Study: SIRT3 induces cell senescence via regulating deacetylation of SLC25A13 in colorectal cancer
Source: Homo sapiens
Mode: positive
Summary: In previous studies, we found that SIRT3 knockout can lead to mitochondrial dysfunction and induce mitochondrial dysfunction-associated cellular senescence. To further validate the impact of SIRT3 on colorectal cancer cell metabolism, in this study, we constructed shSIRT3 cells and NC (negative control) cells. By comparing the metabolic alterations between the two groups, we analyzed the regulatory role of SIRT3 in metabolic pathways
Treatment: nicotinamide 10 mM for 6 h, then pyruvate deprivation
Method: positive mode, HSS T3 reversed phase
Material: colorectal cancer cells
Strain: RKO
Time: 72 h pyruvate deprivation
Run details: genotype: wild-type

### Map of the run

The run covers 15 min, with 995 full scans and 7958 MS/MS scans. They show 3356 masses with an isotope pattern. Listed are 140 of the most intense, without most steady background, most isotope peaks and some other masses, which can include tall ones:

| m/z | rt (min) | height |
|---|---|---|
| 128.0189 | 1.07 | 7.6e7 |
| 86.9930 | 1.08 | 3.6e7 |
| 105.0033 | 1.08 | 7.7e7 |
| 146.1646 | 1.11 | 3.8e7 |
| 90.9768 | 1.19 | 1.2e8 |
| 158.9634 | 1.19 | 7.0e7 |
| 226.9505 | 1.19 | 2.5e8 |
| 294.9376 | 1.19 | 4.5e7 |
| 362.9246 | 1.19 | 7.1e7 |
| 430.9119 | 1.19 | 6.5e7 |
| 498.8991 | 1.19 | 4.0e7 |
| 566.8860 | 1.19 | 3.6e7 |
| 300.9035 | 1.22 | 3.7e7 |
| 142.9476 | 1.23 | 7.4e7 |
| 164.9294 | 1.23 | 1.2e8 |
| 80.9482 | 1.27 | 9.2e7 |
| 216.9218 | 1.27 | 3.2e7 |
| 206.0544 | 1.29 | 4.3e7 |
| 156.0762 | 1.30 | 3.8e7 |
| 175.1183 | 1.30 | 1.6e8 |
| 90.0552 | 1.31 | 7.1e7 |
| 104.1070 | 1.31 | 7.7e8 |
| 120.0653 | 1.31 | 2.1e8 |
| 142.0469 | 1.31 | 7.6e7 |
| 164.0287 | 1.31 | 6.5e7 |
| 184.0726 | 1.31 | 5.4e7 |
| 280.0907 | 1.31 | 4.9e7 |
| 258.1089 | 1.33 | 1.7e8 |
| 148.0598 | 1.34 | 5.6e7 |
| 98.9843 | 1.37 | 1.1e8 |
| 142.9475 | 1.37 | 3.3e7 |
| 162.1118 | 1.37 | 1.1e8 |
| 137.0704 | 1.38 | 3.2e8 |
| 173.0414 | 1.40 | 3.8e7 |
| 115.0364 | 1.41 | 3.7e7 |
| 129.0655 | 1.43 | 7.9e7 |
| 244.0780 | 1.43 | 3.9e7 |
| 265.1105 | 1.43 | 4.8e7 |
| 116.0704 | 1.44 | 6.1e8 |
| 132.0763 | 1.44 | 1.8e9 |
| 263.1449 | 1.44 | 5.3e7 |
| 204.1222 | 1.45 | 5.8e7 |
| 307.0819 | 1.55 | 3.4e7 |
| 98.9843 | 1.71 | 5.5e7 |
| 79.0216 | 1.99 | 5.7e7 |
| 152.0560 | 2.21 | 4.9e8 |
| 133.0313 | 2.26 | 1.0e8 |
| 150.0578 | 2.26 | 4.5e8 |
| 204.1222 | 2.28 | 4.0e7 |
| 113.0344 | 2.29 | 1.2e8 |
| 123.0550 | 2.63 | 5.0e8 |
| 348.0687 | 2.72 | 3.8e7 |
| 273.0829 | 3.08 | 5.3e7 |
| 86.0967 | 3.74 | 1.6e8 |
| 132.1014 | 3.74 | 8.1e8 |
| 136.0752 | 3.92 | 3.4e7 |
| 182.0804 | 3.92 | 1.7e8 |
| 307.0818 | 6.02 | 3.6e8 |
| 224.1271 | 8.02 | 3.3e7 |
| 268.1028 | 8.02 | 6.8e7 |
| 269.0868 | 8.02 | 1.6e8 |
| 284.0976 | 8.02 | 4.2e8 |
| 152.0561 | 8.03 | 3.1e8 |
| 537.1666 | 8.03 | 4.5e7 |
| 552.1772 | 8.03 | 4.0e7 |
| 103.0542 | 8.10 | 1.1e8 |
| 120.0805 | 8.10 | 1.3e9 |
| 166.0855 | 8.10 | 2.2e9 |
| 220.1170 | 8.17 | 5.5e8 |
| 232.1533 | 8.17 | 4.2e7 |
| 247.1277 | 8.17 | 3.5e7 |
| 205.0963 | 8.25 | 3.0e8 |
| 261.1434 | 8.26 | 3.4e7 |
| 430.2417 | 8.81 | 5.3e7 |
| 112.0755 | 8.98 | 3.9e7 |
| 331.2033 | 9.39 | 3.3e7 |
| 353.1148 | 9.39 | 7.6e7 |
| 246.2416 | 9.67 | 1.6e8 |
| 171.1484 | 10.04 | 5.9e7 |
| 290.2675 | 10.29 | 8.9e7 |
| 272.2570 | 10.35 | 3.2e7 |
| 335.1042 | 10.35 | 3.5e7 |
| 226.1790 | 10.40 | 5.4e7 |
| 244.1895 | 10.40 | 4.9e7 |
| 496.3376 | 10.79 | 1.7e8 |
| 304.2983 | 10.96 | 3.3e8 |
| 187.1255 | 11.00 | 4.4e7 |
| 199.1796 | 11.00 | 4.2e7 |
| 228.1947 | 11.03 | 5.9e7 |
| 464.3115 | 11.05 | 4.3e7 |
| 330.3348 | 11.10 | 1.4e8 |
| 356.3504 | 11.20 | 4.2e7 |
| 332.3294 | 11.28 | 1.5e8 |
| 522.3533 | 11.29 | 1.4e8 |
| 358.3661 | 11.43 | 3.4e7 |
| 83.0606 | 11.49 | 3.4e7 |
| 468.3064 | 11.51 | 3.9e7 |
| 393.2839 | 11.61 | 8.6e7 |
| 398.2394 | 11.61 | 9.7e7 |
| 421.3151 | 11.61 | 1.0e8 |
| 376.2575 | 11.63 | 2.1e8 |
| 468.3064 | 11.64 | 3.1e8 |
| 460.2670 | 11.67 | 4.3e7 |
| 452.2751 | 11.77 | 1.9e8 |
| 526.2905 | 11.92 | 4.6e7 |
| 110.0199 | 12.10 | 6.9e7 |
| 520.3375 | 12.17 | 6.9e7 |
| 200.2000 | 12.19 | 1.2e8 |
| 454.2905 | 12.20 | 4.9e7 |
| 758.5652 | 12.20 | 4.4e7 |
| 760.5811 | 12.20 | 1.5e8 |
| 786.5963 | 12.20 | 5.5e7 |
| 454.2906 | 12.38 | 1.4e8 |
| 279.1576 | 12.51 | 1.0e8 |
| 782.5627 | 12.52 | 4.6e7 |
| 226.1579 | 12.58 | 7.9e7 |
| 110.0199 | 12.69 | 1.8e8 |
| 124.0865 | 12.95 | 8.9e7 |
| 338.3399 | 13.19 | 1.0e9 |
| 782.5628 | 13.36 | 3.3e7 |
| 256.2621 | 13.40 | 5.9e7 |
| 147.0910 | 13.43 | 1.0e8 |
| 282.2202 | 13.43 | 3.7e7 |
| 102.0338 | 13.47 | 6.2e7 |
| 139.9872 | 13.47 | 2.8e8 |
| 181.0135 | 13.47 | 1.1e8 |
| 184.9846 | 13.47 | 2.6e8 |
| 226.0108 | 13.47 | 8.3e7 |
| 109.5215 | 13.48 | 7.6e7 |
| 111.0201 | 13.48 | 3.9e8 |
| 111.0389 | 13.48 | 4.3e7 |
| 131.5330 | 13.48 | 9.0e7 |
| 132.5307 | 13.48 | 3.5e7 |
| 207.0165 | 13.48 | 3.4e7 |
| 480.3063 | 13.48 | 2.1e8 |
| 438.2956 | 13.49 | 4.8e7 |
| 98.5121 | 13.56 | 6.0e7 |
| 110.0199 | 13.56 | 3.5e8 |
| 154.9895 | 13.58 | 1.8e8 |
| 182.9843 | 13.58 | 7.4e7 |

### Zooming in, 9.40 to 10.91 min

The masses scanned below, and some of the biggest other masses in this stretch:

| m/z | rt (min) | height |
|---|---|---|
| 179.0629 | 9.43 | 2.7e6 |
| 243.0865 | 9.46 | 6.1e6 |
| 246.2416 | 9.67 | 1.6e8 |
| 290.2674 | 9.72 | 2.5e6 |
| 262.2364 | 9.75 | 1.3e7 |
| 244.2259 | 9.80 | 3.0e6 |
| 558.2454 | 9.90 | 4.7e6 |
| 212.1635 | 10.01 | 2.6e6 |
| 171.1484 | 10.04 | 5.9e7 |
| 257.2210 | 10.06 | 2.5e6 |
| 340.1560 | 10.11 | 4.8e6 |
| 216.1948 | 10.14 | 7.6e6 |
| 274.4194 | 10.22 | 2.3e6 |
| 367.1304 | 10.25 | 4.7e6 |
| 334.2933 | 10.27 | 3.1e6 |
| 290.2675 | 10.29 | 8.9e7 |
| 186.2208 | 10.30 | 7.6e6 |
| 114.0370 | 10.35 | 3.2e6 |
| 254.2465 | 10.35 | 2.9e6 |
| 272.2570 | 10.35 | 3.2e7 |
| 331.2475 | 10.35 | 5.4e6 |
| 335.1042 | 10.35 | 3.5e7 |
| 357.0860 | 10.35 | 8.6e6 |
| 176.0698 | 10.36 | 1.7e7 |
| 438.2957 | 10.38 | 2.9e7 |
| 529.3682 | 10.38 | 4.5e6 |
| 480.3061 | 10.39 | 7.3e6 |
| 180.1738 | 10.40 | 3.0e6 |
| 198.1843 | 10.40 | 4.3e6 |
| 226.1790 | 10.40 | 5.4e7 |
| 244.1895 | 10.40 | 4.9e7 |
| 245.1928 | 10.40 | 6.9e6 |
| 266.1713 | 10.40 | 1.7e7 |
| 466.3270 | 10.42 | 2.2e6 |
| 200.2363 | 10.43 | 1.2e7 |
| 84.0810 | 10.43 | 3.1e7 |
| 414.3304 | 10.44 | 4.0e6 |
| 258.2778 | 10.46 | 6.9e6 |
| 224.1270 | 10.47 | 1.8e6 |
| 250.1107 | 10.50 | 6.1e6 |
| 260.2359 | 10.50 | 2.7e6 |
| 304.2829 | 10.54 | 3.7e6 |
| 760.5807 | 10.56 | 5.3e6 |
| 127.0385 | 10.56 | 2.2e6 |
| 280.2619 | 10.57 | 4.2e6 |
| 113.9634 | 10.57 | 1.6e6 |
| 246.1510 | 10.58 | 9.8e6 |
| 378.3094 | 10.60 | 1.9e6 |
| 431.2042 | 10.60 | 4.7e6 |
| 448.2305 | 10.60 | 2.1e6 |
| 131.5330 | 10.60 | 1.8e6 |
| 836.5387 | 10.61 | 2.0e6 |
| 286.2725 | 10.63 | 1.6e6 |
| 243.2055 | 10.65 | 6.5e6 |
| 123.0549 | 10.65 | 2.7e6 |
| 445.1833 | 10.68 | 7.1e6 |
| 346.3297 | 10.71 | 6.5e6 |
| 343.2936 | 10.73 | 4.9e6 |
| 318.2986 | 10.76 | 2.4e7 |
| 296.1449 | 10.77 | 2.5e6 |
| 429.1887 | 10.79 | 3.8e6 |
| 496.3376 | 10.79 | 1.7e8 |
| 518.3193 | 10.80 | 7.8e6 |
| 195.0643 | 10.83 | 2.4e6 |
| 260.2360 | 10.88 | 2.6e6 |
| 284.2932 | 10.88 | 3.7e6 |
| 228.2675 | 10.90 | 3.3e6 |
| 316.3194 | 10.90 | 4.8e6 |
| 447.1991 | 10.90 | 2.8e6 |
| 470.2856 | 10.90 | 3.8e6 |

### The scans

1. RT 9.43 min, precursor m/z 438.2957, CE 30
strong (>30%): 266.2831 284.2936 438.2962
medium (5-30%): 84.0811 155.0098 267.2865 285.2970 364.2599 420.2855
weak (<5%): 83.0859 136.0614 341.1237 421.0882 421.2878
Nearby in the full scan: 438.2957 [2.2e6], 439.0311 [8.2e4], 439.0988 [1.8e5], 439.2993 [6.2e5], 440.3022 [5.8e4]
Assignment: [M+H]+ of LPE O-16:1, C21H44NO6P; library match, given at the level the spectrum supports.
Fragment ions: 83.0859: C6H11+ | 84.0811: C5H10N+ | 155.0098: C3H8O5P+ | 266.2831: C18H36N+ (C3H9O6P lost) | 284.2936: C18H38NO+ (C3H7O5P lost) | 364.2599: C18H39NO4P+ (C3H6O2 lost) | 420.2855: C21H43NO5P+ (H2O lost) | 438.2962: precursor

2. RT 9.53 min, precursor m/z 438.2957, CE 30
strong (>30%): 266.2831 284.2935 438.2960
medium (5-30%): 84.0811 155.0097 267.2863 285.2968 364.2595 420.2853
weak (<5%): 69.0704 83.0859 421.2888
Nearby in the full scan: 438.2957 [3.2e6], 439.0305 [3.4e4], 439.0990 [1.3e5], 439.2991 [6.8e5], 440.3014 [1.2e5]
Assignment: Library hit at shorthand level: LPE O-16:1 | C21H44NO6P | [M+H]+.
Fragment ions: 83.0859: C6H11+ | 84.0811: C5H10N+ | 155.0097: C3H8O5P+ | 266.2831: C18H36N+ (C3H9O6P lost) | 284.2935: C18H38NO+ (C3H7O5P lost) | 364.2595: C18H39NO4P+ (C3H6O2 lost) | 438.2960: precursor

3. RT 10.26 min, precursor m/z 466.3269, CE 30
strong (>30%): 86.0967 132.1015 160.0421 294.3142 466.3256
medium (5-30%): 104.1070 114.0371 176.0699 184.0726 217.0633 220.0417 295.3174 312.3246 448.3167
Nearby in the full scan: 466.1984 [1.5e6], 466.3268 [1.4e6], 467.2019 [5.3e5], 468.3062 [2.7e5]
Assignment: Low-mass fragments fit 132.1015 C6H14NO2+, 104.1070 C5H14NO+, 86.0967 C5H12N+. Often a marker: 104.1070 (choline); isomers are possible. The spectrum may be mixed.

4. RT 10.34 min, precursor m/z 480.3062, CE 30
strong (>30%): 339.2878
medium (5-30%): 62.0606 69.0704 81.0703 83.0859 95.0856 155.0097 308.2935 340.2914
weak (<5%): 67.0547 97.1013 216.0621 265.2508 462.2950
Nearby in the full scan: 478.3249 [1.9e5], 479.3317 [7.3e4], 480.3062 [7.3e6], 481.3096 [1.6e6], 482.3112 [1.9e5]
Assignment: LPE 18:1, C23H46NO7P, [M+H]+; lysophosphatidylethanolamine by its class-specific fragments.
Fragment ions: 62.0606: C2H8NO+ | 69.0704: C5H9+ | 81.0703: C6H9+ | 83.0859: C6H11+ | 95.0856: C7H11+ | 155.0097: C3H8O5P+ | 308.2935: C20H38NO+ (C3H9O6P lost) | 339.2878: C21H39O3+ (C2H8NO4P lost)

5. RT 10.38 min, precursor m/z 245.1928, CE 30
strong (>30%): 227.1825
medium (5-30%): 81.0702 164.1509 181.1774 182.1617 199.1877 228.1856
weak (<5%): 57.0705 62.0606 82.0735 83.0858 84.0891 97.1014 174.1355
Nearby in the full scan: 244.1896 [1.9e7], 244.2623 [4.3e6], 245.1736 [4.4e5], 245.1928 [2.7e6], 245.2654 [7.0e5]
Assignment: Composition C13H26NO3+; not identified further. The selected precursor is its M+1 isotope peak.

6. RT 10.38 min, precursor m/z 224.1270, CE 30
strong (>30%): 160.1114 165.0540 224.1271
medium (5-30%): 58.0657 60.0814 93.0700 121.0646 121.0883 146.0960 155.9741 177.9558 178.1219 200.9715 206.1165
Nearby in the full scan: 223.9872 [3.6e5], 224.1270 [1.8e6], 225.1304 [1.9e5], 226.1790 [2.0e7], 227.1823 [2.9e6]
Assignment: Composition C12H18NO3+; not identified further.
Fragment ions: 58.0657: C3H8N+ (C9H10O3 lost) | 60.0814: C3H10N+ (C9H8O3 lost) | 93.0700: C7H9+ (C5H9NO3 lost) | 121.0646: C8H9O+ (C4H9NO2 lost) | 121.0883: C8H11N+• | 146.0960: C10H12N+ (C2H6O3 lost) | 160.1114: C11H14N+ (CH2O2 + H2O lost) | 165.0540: C9H9O3+ (C3H9N lost) | 178.1219: C11H16NO+ (CH2O2 lost) | 206.1165: C12H16NO2+ (H2O lost) | 224.1271: precursor

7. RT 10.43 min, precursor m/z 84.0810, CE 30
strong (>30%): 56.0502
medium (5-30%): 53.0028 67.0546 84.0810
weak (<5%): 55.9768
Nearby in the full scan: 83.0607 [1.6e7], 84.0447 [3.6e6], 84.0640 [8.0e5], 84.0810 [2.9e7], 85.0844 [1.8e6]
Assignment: Composition C5H10N+; not identified further.
Candidates for C5H9N [M+H]+, with the chance of each: Pentanenitrile, CCCCC#N, p=31% | 2-methyl-3-methylideneazetidine, C=C1CNC1C, p=4% | other, p=65%
Fragment ions: 56.0502: C3H6N+ (C2H4 lost) | 67.0546: C5H7+ (NH3 lost) | 84.0810: precursor

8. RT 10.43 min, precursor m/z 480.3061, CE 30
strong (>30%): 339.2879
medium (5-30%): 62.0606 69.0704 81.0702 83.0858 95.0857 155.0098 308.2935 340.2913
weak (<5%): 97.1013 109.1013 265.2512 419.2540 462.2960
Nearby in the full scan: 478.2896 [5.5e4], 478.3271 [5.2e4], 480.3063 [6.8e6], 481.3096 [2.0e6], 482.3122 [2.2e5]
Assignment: lysophosphatidylethanolamine; LPE 18:1; C23H46NO7P; [M+H]+.
Fragment ions: 62.0606: C2H8NO+ | 69.0704: C5H9+ | 81.0702: C6H9+ | 83.0858: C6H11+ | 95.0857: C7H11+ | 97.1013: C7H13+ | 155.0098: C3H8O5P+ | 308.2935: C20H38NO+ (C3H9O6P lost) | 339.2879: C21H39O3+ (C2H8NO4P lost)

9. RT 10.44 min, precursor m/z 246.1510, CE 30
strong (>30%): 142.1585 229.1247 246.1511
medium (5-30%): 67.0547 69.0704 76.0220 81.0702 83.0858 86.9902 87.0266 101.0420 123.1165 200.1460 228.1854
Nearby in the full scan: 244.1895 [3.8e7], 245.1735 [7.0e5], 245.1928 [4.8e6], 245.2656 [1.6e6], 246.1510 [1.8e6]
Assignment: Composition C12H24NO2S+; not identified further. Class: Carboxylic acids and derivatives.
Fragment ions: 67.0547: C5H7+ (C7H17NO2S lost) | 69.0704: C5H9+ (C7H15NO2S lost) | 76.0220: C2H6NS+ (C10H18O2 lost) | 81.0702: C6H9+ (C6H15NO2S lost) | 83.0858: C6H11+ (C6H13NO2S lost) | 86.9902: C3H3OS+ (C9H21NO lost) | 87.0266: C4H7S+ (C8H17NO2 lost) | 101.0420: C5H9S+ (C7H15NO2 lost) | 123.1165: C9H15+ (C3H9NO2S lost) | 142.1585: C9H20N+ (C3H4O2S lost) | 200.1460: C11H22NS+ (CH2O2 lost) | 229.1247: C12H21O2S+ (NH3 lost) | 246.1511: precursor

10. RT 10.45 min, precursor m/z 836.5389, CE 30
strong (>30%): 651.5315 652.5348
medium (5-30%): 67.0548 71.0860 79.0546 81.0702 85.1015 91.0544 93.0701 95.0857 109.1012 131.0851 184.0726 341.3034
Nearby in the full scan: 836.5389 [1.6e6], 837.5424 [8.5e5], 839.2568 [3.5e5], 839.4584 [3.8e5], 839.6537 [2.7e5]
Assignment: Level 3: PS 40:6 | C46H78NO10P | [M+H]+.
Fragment ions: 67.0548: C5H7+ | 71.0860: C5H11+ | 79.0546: C6H7+ | 81.0702: C6H9+ | 85.1015: C6H13+ | 91.0544: C7H7+ | 93.0701: C7H9+ | 95.0857: C7H11+ | 109.1012: C8H13+ | 131.0851: C10H11+

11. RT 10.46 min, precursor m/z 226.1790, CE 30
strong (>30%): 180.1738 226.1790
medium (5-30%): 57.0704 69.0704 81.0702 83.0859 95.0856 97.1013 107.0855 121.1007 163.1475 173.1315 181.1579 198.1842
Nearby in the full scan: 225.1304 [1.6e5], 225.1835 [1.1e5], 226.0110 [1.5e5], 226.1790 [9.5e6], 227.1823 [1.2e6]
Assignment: Composition C13H24NO2+; not identified further.
Candidates, with the chance of each: 13-amino-13-oxotridecanoic acid, NC(=O)CCCCCCCCCCCC(=O)O as [M+H-H2O]+ (in silico), p=9% | azacyclotetradecane-2,14-dione, O=C1CCCCCCCCCCCC(=O)N1 as [M+H]+, p=3% | 12-(methylamino)-12-oxododecanoic acid, CNC(=O)CCCCCCCCCCC(=O)O as [M+H-H2O]+, p=3% | other, p=85%
Fragment ions: 57.0704: C4H9+ (C9H15NO2 lost) | 69.0704: C5H9+ (C8H15NO2 lost) | 81.0702: C6H9+ (C7H15NO2 lost) | 83.0859: C6H11+ (C7H13NO2 lost) | 95.0856: C7H11+ (C6H13NO2 lost) | 97.1013: C7H13+ (C6H11NO2 lost) | 107.0855: C8H11+ (C5H13NO2 lost) | 121.1007: C9H13+ (C4H11NO2 lost) | 163.1475: C12H19+ (CH5NO2 lost) | 173.1315: C13H17+ (2 H2O + NH3 lost) | 180.1738: C12H22N+ (CH2O2 lost) | 181.1579: C12H21O+ (CH3NO lost) | 198.1842: C12H24NO+ (CO lost) | 226.1790: precursor

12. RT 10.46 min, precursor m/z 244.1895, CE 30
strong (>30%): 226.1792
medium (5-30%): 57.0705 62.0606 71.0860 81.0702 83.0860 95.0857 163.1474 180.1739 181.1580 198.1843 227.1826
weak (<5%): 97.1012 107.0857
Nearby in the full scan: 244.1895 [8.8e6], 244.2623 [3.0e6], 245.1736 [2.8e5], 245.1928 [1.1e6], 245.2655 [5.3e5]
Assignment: C13H26NO3+; most likely C13H25NO3 as [M+H]+. No structure assigned.
Fragment ions: 57.0705: C4H9+ (C9H17NO3 lost) | 62.0606: C2H8NO+ (C11H18O2 lost) | 71.0860: C5H11+ (C8H15NO3 lost) | 81.0702: C6H9+ (C7H17NO3 lost) | 83.0860: C6H11+ (C7H15NO3 lost) | 95.0857: C7H11+ (C6H15NO3 lost) | 97.1012: C7H13+ (C6H13NO3 lost) | 107.0857: C8H11+ | 163.1474: C12H19+ | 180.1739: C12H22N+ (CH2O2 + H2O lost) | 181.1580: C12H21O+ (CH5NO2 lost) | 198.1843: C12H24NO+ (CH2O2 lost) | 226.1792: C13H24NO2+ (H2O lost)

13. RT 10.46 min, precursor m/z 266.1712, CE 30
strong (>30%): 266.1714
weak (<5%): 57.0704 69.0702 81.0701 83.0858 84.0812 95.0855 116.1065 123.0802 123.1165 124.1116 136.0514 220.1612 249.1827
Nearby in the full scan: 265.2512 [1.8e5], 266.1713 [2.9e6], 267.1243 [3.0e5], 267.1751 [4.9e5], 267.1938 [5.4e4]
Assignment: Elutes with scan 12, and together they fit one molecule, C13H25NO3, as [M+H]+ there and [M+Na]+ here. That would make the ion C13H25NNaO3+.
Fragment ions: 57.0704: C4H9+ | 69.0702: C5H9+ (C8H16NNaO3 lost) | 81.0701: C6H9+ (C7H16NNaO3 lost) | 83.0858: C6H11+ (C7H14NNaO3 lost) | 84.0812: C5H10N+ (C8H15NaO3 lost) | 95.0855: C7H11+ (C6H14NNaO3 lost) | 116.1065: C6H14NO+ (C7H11NaO2 lost) | 123.0802: C8H11O+ | 123.1165: C9H15+ (C4H10NNaO3 lost) | 124.1116: C8H14N+ (C5H11NaO3 lost) | 266.1714: precursor

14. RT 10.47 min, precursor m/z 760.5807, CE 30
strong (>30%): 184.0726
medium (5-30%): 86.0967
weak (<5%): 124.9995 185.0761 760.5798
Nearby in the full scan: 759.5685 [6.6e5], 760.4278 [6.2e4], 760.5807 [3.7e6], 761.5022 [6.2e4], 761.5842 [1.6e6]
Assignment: Lipid: PC 34:1 (C42H82NO8P, [M+H]+).
Fragment ions: 86.0967: C5H12N+ | 184.0726: C5H15NO4P+ | 760.5798: precursor

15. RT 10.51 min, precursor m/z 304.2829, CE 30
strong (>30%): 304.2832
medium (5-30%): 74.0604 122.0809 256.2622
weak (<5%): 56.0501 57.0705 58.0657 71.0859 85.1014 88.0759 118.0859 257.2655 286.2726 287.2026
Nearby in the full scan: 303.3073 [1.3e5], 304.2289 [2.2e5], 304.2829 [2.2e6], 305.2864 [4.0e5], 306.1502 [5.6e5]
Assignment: Composition C17H38NO3+; not identified further.

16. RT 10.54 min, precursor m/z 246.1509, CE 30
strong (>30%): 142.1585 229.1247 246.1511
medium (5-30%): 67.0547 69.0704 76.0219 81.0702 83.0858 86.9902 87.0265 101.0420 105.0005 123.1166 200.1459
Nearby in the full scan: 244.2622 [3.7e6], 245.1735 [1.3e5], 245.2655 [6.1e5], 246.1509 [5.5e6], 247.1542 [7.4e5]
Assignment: Likely 2-octyl-1,3-thiazolidine-4-carboxylic acid, CCCCCCCCC1NC(C(=O)O)CS1 (C12H23NO2S, [M+H]+).
Candidates for C12H23NO2S [M+H]+, with the chance of each: 2-octyl-1,3-thiazolidine-4-carboxylic acid, CCCCCCCCC1NC(C(=O)O)CS1, p=70% | other, p=30%
Fragment ions: 67.0547: C5H7+ (C7H17NO2S lost) | 69.0704: C5H9+ (C7H15NO2S lost) | 76.0219: C2H6NS+ (C10H18O2 lost) | 81.0702: C6H9+ (C6H15NO2S lost) | 83.0858: C6H11+ (C6H13NO2S lost) | 86.9902: C3H3OS+ (C9H21NO lost) | 87.0265: C4H7S+ (C8H17NO2 lost) | 101.0420: C5H9S+ (C7H15NO2 lost) | 105.0005: C3H5O2S+ (C9H19N lost) | 123.1166: C9H15+ (C3H9NO2S lost) | 142.1585: C9H20N+ (C3H4O2S lost) | 200.1459: C11H22NS+ (CH2O2 lost) | 229.1247: C12H21O2S+ (NH3 lost) | 246.1511: precursor

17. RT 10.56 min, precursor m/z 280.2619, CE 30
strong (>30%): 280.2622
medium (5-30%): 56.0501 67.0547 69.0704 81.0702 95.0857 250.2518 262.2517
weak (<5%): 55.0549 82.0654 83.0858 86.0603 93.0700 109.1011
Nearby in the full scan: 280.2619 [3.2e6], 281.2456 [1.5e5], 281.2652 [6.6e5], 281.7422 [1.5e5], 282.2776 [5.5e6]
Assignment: Composition C18H34NO+; not identified further.
Fragment ions: 55.0549: C4H7+ | 56.0501: C3H6N+ | 67.0547: C5H7+ | 69.0704: C5H9+ | 81.0702: C6H9+ (C12H25NO lost) | 82.0654: C5H8N+ (C13H26O lost) | 83.0858: C6H11+ (C12H23NO lost) | 86.0603: C4H8NO+ (C14H26 lost) | 93.0700: C7H9+ (C11H25NO lost) | 95.0857: C7H11+ (C11H23NO lost) | 109.1011: C8H13+ (C10H21NO lost) | 250.2518: C17H32N+ (CH2O lost) | 280.2622: precursor

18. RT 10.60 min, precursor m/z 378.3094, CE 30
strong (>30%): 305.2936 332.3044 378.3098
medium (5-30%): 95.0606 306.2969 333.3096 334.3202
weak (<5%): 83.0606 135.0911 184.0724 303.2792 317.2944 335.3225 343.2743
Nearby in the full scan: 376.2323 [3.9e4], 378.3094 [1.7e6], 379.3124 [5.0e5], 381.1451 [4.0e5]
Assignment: C22H40N3O2+; most likely C22H39N3O2 as [M+H]+. No structure assigned.

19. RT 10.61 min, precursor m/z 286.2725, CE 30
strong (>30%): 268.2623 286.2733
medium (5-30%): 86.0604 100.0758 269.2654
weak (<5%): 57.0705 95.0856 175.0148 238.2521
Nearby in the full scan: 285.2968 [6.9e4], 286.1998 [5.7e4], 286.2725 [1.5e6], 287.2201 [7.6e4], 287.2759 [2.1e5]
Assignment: Composition C17H36NO2+; not identified further.

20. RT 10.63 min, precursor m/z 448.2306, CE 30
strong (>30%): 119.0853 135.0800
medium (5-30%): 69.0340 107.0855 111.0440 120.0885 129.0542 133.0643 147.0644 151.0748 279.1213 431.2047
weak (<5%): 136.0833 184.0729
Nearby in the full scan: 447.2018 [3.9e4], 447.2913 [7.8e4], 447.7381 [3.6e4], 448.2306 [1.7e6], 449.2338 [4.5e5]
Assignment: C24H34NO7+; most likely C24H30O7 as [M+NH4]+. No structure assigned.
Fragment ions: 69.0340: C4H5O+ | 107.0855: C8H11+ | 111.0440: C6H7O2+ | 119.0853: C9H11+ | 129.0542: C6H9O3+ | 133.0643: C9H9O+ | 135.0800: C9H11O+ | 147.0644: C6H11O4+ | 151.0748: C9H11O2+ | 431.2047: C24H31O7+ (NH3 lost)

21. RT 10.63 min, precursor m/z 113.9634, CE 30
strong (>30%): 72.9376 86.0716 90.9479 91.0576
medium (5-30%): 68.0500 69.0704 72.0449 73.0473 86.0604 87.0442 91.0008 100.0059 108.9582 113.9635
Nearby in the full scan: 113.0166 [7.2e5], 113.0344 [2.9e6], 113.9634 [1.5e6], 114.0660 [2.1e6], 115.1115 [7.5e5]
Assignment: Unknown. The spectrum may be mixed.

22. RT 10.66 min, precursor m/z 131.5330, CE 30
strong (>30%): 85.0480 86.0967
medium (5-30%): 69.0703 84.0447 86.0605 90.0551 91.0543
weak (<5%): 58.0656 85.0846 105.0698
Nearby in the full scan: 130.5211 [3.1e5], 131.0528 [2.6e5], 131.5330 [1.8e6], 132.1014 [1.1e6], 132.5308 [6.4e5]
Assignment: No annotation. The spectrum may be mixed.

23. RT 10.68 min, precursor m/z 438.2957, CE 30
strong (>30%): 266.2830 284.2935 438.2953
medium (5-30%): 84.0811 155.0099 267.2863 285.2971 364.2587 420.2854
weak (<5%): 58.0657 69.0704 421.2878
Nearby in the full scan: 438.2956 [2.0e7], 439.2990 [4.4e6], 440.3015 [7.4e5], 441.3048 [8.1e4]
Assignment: Composition C21H45NO6P+; not identified further.

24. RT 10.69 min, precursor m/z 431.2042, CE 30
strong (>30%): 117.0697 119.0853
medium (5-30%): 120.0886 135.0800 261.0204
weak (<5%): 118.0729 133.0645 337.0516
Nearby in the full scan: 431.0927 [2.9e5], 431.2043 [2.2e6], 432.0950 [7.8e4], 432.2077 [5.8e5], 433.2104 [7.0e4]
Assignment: Appears at about the same time as scan 20, and the two masses fit one molecule, C24H30O7, as [M+NH4]+ there and [M+H]+ here. That would make the ion C24H31O7+.
Fragment ions: 117.0697: C9H9+ | 119.0853: C9H11+ | 135.0800: C9H11O+

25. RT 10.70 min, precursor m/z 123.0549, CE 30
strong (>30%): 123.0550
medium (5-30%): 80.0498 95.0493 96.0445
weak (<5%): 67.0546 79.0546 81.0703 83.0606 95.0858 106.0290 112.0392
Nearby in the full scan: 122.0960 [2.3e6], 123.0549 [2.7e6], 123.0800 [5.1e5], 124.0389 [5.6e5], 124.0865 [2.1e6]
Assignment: [M+H]+ of C6H6N2O; best candidate, uncertain: Nicotinamide, NC(=O)c1cccnc1.
Candidates for C6H6N2O [M+H]+, with the chance of each: Nicotinamide, NC(=O)c1cccnc1, p=58% | other, p=42%
Fragment ions: 67.0546: C5H7+ (CN2O lost) | 80.0498: C5H6N+ (HNCO lost) | 96.0445: C5H6NO+ (HCN lost) | 106.0290: C6H4NO+ (NH3 lost) | 123.0550: precursor

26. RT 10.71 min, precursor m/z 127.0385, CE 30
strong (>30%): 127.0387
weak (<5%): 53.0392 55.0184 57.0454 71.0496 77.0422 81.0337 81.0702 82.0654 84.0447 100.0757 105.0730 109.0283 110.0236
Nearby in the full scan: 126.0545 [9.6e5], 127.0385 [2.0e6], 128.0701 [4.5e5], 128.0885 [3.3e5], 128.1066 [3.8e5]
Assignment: Composition C6H7O3+; not identified further.

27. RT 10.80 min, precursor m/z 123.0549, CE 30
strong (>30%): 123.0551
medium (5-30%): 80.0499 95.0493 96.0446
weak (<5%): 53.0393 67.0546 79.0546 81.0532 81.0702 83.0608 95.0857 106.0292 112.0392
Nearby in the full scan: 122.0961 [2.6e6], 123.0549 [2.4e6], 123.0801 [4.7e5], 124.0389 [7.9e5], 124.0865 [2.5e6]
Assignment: [M+H]+ of C6H6N2O; best candidate, uncertain: Nicotinamide, NC(=O)c1cccnc1.
Candidates for C6H6N2O [M+H]+, with the chance of each: Nicotinamide, NC(=O)c1cccnc1, p=58% | other, p=42%
Fragment ions: 53.0393: C4H5+ (C2H2N2O lost) | 67.0546: C5H7+ (CN2O lost) | 80.0499: C5H6N+ (HNCO lost) | 96.0446: C5H6NO+ (HCN lost) | 106.0292: C6H4NO+ (NH3 lost) | 123.0551: precursor

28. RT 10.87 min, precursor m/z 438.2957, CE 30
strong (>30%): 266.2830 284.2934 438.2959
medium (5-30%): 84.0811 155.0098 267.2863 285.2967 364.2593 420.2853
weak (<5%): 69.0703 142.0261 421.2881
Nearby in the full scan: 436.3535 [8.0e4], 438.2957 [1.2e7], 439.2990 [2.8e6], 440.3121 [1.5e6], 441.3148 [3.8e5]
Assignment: Composition C21H45NO6P+; not identified further.

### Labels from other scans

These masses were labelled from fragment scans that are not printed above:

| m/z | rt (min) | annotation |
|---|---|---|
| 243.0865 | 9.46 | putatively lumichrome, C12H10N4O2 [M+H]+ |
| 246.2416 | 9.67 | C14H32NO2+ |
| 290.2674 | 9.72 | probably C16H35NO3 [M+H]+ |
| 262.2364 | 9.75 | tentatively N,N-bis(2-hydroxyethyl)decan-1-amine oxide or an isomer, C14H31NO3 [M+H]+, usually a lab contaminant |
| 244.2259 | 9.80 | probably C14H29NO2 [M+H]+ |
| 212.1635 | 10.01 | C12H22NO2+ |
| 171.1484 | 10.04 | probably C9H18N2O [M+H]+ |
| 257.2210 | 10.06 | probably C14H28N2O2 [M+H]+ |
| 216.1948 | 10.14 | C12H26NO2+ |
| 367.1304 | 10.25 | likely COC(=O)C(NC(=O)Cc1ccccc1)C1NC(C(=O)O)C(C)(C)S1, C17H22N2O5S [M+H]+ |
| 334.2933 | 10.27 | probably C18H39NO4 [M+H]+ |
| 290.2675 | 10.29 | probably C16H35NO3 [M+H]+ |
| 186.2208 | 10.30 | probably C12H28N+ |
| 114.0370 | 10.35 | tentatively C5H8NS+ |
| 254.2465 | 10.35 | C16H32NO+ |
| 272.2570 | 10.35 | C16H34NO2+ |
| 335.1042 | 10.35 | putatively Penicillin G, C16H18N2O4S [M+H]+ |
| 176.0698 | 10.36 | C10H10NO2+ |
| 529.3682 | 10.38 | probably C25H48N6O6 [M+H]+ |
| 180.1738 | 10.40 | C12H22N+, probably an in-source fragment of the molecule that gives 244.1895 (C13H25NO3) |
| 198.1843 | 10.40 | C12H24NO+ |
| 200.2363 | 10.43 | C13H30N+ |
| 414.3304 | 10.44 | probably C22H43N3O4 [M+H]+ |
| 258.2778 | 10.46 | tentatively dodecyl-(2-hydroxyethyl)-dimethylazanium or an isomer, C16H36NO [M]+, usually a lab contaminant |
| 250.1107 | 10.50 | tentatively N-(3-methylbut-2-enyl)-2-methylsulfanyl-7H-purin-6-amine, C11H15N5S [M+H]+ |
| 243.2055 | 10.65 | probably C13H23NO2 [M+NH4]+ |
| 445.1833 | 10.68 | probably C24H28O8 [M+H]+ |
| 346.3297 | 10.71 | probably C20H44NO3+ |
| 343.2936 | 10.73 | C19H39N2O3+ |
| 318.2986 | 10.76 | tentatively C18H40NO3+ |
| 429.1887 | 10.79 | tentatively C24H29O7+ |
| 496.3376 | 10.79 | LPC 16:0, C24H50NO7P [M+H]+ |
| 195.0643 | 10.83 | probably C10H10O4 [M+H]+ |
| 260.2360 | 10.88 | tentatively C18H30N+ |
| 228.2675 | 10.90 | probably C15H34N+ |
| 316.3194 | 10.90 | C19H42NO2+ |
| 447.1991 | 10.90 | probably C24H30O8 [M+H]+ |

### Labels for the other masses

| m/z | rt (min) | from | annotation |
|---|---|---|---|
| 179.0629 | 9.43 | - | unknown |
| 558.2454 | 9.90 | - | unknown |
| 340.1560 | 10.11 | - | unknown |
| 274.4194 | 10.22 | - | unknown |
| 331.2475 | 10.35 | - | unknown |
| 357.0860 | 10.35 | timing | probably [M+Na]+ of the molecule that gives 335.1042 (putatively Penicillin G) |
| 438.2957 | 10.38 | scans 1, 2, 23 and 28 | putatively LPE O-16:1, C21H44NO6P [M+H]+ |
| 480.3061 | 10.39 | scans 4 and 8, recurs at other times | LPE 18:1, C23H46NO7P [M+H]+ (perhaps background, or a peak's tail) |
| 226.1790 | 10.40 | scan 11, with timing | probably [M+H-H2O]+ of the molecule that gives 244.1895 (C13H25NO3) |
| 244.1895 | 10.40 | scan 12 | probably C13H25NO3 [M+H]+ |
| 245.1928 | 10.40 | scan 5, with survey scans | probably an isotope peak of 244.1895 |
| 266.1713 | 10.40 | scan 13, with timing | probably [M+Na]+ of the molecule that gives 244.1895 (C13H25NO3) |
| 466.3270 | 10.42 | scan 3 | unknown |
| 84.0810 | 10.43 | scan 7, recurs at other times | C5H10N+ (perhaps background, or a peak's tail) |
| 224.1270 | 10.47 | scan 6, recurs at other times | C12H18NO3+ (perhaps background, or a peak's tail) |
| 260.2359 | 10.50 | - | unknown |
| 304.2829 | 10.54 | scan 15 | probably C17H38NO3+ |
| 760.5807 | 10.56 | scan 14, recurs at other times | PC 34:1, C42H82NO8P [M+H]+ (perhaps background, or a peak's tail) |
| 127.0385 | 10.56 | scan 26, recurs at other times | probably C6H7O3+ (perhaps background, or a peak's tail) |
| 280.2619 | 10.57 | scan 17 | C18H34NO+ |
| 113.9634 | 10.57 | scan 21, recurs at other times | unknown (perhaps background, or a peak's tail) |
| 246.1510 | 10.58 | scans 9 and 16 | likely 2-octyl-1,3-thiazolidine-4-carboxylic acid, C12H23NO2S [M+H]+ |
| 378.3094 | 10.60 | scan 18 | probably C22H39N3O2 [M+H]+ |
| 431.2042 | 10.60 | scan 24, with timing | probably [M+H]+ of the molecule that gives 448.2305 (C24H30O7) |
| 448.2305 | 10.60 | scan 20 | probably C24H30O7 [M+NH4]+ |
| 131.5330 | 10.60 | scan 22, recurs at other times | unknown (perhaps background, or a peak's tail) |
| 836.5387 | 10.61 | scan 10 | PS 40:6, C46H78NO10P [M+H]+ |
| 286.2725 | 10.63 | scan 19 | probably C17H36NO2+ |
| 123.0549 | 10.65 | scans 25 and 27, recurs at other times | tentatively Nicotinamide, C6H6N2O [M+H]+ (perhaps background, or a peak's tail) |
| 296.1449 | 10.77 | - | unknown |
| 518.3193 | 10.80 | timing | probably [M+Na]+ of the molecule that gives 496.3376 (LPC 16:0) |
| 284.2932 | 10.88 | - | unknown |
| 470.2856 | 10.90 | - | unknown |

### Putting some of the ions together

- At 10.35 min, 2 masses probably come from one molecule, putatively Penicillin G (C16H18N2O4S): 335.1042 [M+H]+ and 357.0860 [M+Na]+.
- At 10.40 min, 4 masses probably come from one molecule, C13H25NO3: 244.1895 [M+H]+, 266.1713 [M+Na]+, 226.1790 [M+H-H2O]+ and 180.1738 fragment.
- At 10.60 min, 2 masses probably come from one molecule, C24H30O7: 448.2305 [M+NH4]+ and 431.2042 [M+H]+.
- At 10.79 min, 2 masses probably come from one molecule, LPC 16:0 (C24H50NO7P): 496.3376 [M+H]+ and 518.3193 [M+Na]+.